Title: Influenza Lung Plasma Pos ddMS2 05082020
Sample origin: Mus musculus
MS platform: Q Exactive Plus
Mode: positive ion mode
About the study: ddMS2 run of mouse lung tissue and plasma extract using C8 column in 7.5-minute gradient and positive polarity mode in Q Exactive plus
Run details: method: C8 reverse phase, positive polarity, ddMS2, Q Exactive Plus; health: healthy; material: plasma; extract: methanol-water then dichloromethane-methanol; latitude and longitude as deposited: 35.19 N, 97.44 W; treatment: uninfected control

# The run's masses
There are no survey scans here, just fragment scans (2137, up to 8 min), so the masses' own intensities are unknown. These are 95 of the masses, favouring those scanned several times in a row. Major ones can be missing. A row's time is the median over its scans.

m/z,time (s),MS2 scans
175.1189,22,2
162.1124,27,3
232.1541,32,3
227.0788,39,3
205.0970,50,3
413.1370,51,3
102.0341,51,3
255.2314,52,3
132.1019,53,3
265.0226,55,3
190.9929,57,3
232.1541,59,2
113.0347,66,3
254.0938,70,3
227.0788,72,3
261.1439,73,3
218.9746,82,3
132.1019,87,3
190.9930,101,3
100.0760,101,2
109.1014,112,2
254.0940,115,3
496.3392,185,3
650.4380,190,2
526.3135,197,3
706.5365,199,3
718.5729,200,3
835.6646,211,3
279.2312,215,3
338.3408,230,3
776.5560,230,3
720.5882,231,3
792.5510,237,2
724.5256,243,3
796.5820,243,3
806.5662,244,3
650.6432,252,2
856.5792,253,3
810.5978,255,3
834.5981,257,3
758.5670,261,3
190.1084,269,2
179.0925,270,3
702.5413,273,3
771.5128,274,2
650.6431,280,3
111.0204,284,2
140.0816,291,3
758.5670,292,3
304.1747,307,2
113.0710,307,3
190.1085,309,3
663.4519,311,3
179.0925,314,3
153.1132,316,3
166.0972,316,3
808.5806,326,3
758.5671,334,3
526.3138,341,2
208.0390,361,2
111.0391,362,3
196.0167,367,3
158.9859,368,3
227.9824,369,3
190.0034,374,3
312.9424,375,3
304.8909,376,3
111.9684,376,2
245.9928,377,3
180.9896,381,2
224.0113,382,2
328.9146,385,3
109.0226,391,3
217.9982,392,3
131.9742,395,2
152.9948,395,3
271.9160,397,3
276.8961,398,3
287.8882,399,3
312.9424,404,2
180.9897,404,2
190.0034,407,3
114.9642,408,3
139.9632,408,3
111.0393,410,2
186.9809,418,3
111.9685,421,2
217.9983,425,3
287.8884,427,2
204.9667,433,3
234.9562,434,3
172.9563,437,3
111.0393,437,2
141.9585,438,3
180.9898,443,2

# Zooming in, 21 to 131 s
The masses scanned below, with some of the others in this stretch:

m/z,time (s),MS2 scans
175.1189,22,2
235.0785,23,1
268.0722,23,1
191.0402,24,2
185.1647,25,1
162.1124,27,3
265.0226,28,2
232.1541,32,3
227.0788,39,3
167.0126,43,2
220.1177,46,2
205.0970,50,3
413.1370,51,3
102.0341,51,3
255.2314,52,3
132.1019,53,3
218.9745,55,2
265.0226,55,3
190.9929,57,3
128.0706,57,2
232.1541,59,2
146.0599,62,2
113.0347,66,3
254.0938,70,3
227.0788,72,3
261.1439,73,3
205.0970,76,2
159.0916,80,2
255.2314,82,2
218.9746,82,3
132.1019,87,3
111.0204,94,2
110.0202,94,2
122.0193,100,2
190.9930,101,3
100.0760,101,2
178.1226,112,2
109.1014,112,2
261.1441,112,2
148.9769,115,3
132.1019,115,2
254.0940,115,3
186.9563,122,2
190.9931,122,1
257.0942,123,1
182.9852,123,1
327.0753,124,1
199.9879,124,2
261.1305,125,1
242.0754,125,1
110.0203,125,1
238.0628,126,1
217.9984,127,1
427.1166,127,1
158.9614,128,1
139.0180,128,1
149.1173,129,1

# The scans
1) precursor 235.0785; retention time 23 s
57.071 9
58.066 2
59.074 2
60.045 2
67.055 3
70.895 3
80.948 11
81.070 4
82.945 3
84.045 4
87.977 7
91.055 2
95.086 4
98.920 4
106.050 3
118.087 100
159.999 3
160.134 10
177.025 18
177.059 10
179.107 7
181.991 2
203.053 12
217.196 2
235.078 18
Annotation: Neutral losses: CH4O to 203.053. Low-mass fragments fit 57.071 C4H9+.

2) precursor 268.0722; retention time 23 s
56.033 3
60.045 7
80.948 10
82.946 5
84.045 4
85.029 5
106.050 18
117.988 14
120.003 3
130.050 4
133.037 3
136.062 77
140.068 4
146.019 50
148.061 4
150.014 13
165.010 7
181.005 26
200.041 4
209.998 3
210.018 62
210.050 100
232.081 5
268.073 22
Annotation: The ion is C9H15N3NaO3S+. This ion alone may not settle the call.

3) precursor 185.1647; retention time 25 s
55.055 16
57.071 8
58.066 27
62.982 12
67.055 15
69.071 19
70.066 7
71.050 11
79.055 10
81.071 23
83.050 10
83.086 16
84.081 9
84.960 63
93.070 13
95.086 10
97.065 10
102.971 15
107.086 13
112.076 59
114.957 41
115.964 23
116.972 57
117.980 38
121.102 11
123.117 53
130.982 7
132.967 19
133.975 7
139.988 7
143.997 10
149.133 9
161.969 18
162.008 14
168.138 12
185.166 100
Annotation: Neutral losses: NH3 to 168.138. Peaks explained: 123.117 C9H15+, 112.076 C6H10NO+, 81.071 C6H9+, 58.066 C3H8N+. The ion is C10H21N2O+.

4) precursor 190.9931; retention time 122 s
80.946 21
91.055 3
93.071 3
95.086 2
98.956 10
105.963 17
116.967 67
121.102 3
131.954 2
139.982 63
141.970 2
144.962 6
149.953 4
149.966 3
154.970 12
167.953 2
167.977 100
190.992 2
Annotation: Likely inorganic or metal-containing ion.

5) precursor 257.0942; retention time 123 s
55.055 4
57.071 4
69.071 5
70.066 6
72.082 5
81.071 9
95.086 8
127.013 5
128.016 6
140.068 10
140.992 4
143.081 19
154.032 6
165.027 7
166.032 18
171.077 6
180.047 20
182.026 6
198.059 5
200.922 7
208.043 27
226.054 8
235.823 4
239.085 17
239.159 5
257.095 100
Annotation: Likely iron adduct ion: FeC10H21N2O2+.

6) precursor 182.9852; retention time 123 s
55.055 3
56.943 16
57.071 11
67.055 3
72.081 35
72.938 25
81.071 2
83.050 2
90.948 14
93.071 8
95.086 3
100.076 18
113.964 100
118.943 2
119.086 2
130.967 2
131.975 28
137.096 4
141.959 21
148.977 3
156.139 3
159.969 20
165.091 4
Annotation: Likely iron adduct ion: FeC5H7N2O2+.

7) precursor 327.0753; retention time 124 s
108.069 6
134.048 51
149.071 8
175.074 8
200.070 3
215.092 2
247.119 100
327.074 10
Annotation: Neutral losses: SO3 to 247.119. Ranked ion formulas (unconfirmed): C12H15N4O5S+ 0.71. Top candidate: [M+H]+ of C12H14N4O5S. If C12H15N4O5S+: assigned ions: 247.119 C12H15N4O2+, 149.071 C8H9N2O+.

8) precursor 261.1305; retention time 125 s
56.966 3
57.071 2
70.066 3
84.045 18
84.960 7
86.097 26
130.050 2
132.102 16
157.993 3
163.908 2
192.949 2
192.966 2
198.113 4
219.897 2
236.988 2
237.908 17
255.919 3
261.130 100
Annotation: Likely inorganic or metal-containing ion. A better scan would help confirm this.

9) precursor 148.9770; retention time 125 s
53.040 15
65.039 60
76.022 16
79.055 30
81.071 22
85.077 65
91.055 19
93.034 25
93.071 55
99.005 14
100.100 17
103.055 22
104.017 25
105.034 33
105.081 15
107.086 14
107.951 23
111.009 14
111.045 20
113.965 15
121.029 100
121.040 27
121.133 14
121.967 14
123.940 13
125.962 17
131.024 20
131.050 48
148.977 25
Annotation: Neutral losses: HCN to 121.967.

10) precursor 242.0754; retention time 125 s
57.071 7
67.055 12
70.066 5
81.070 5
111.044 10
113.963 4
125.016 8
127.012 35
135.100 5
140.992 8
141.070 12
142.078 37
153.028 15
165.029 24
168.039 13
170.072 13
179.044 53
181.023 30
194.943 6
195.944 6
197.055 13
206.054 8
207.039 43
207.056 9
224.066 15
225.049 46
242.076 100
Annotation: Neutral losses: NH3 to 225.049, H2O to 224.066, H2O + NH3 to 207.039, CH3NO to 197.055. Low-mass fragments fit 141.070 C11H9+.

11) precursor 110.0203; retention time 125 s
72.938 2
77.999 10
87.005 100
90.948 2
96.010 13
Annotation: Likely inorganic or metal-containing ion. A better scan would help confirm this.

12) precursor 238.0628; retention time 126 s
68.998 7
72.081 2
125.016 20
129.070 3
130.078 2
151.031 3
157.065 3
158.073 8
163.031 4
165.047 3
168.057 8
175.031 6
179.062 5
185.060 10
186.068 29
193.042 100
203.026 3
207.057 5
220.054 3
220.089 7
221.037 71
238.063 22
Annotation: Neutral losses: NH3 to 221.037, CH3NO to 193.042. Likely formula C12H12ClNO2 ([M+H]+, ion C12H13ClNO2+).
Candidates for C12H12ClNO2 [M+H]+, with the chance of each:
  4-amino-4-(2-chlorophenyl)cyclohexane-1,3-dione, NC1(c2ccccc2Cl)CCC(=O)CC1=O, p=0.26
  3-amino-3-(2-chlorophenyl)cyclohexane-1,2-dione, NC1(c2ccccc2Cl)CCCC(=O)C1=O (in silico), p=0.05
  not listed, p=0.69

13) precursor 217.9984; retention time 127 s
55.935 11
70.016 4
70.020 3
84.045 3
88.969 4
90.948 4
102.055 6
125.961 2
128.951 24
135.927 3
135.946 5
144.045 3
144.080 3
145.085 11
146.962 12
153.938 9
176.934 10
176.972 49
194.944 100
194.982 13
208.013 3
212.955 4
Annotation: Likely inorganic or metal-containing ion.

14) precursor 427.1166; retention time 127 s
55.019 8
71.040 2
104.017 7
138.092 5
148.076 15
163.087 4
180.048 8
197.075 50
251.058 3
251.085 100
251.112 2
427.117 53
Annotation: Low-mass fragments fit 138.092 C8H12NO+, 55.019 C3H3O+. Ranked ion formulas (unconfirmed): C18H23N2O8S+ 0.66. Top candidate: [M+H]+ of C18H22N2O8S.

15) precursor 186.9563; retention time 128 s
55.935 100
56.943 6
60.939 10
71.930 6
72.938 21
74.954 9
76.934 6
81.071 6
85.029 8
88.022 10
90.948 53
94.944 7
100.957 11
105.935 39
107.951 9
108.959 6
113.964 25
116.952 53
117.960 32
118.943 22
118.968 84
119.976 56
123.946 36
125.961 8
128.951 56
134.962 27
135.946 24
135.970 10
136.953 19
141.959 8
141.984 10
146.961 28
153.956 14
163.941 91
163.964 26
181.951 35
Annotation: Likely inorganic or metal-containing ion.

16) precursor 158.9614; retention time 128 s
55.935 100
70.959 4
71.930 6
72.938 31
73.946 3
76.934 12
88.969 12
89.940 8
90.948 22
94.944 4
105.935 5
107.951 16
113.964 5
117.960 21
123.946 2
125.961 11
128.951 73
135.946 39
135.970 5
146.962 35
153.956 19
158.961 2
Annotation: Likely salt cluster ion.

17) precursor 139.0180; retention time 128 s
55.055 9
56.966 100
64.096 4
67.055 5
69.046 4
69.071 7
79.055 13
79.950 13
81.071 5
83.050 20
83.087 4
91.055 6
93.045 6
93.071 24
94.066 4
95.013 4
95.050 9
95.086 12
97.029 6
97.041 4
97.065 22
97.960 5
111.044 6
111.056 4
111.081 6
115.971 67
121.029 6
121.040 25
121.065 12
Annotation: Likely calcium adduct ion: CaC4H7N2O+. A better scan would help confirm this.

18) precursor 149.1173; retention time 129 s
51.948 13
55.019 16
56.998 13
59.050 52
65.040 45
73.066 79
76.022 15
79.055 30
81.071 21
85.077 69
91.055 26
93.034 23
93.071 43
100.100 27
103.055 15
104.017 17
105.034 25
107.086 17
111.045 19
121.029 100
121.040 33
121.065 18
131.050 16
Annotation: The ion is C7H17O3+. A better scan would help confirm this.

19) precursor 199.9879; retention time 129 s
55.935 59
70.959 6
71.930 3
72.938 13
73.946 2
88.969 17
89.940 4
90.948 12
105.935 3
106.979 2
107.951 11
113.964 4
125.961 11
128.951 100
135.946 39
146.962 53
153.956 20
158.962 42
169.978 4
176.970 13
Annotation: Likely inorganic or metal-containing ion.

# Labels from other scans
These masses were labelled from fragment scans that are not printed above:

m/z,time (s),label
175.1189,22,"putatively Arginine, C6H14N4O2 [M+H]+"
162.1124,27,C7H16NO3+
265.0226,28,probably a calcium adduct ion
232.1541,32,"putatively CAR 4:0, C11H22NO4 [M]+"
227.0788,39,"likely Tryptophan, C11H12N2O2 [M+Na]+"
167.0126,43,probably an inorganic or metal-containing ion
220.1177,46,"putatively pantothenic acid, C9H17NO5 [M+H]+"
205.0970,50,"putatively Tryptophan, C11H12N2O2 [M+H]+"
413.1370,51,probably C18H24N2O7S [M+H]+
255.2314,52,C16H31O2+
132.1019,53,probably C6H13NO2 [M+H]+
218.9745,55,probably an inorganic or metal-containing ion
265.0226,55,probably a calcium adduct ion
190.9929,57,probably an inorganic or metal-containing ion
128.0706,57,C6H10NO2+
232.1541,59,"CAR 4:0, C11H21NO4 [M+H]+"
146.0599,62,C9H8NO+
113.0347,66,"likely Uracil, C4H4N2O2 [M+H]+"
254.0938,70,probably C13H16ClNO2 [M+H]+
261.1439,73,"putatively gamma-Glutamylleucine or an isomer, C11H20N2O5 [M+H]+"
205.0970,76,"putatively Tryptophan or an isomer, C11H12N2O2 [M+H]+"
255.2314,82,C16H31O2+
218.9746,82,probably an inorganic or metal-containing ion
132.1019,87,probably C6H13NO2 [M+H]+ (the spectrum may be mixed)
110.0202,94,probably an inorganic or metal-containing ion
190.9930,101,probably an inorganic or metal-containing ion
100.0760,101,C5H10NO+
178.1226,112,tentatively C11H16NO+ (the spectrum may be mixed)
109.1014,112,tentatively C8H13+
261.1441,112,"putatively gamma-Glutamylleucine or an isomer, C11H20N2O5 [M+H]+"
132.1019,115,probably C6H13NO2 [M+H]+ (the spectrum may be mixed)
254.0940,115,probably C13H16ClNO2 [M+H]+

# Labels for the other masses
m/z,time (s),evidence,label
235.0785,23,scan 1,no label
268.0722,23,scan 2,probably C9H15N3NaO3S+
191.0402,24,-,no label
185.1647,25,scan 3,C10H21N2O+
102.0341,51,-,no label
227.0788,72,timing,probably [M+Na]+ of the molecule that gives 205.0970 (putatively Tryptophan or an isomer)
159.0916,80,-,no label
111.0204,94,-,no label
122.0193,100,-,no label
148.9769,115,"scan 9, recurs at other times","no label (perhaps background, or a peak's tail)"
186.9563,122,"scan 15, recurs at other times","probably an inorganic or metal-containing ion (perhaps background, or a peak's tail)"
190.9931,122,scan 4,probably an inorganic or metal-containing ion
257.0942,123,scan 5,probably an iron adduct ion
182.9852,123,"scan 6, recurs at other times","probably an iron adduct ion (perhaps background, or a peak's tail)"
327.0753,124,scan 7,no label
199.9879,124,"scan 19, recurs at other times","probably an inorganic or metal-containing ion (perhaps background, or a peak's tail)"
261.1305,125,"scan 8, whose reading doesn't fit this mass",no label
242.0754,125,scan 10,no label
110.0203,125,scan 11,probably an inorganic or metal-containing ion
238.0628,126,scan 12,probably C12H12ClNO2 [M+H]+
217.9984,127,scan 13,probably an inorganic or metal-containing ion
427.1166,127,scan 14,no label
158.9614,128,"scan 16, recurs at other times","probably a salt cluster ion (perhaps background, or a peak's tail)"
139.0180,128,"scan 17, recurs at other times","probably a calcium adduct ion (perhaps background, or a peak's tail)"
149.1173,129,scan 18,probably C7H17O3+

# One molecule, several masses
- At 76 s, 2 masses probably come from one molecule, putatively Tryptophan or an isomer (C11H12N2O2): 205.0970 [M+H]+ and 227.0788 [M+Na]+.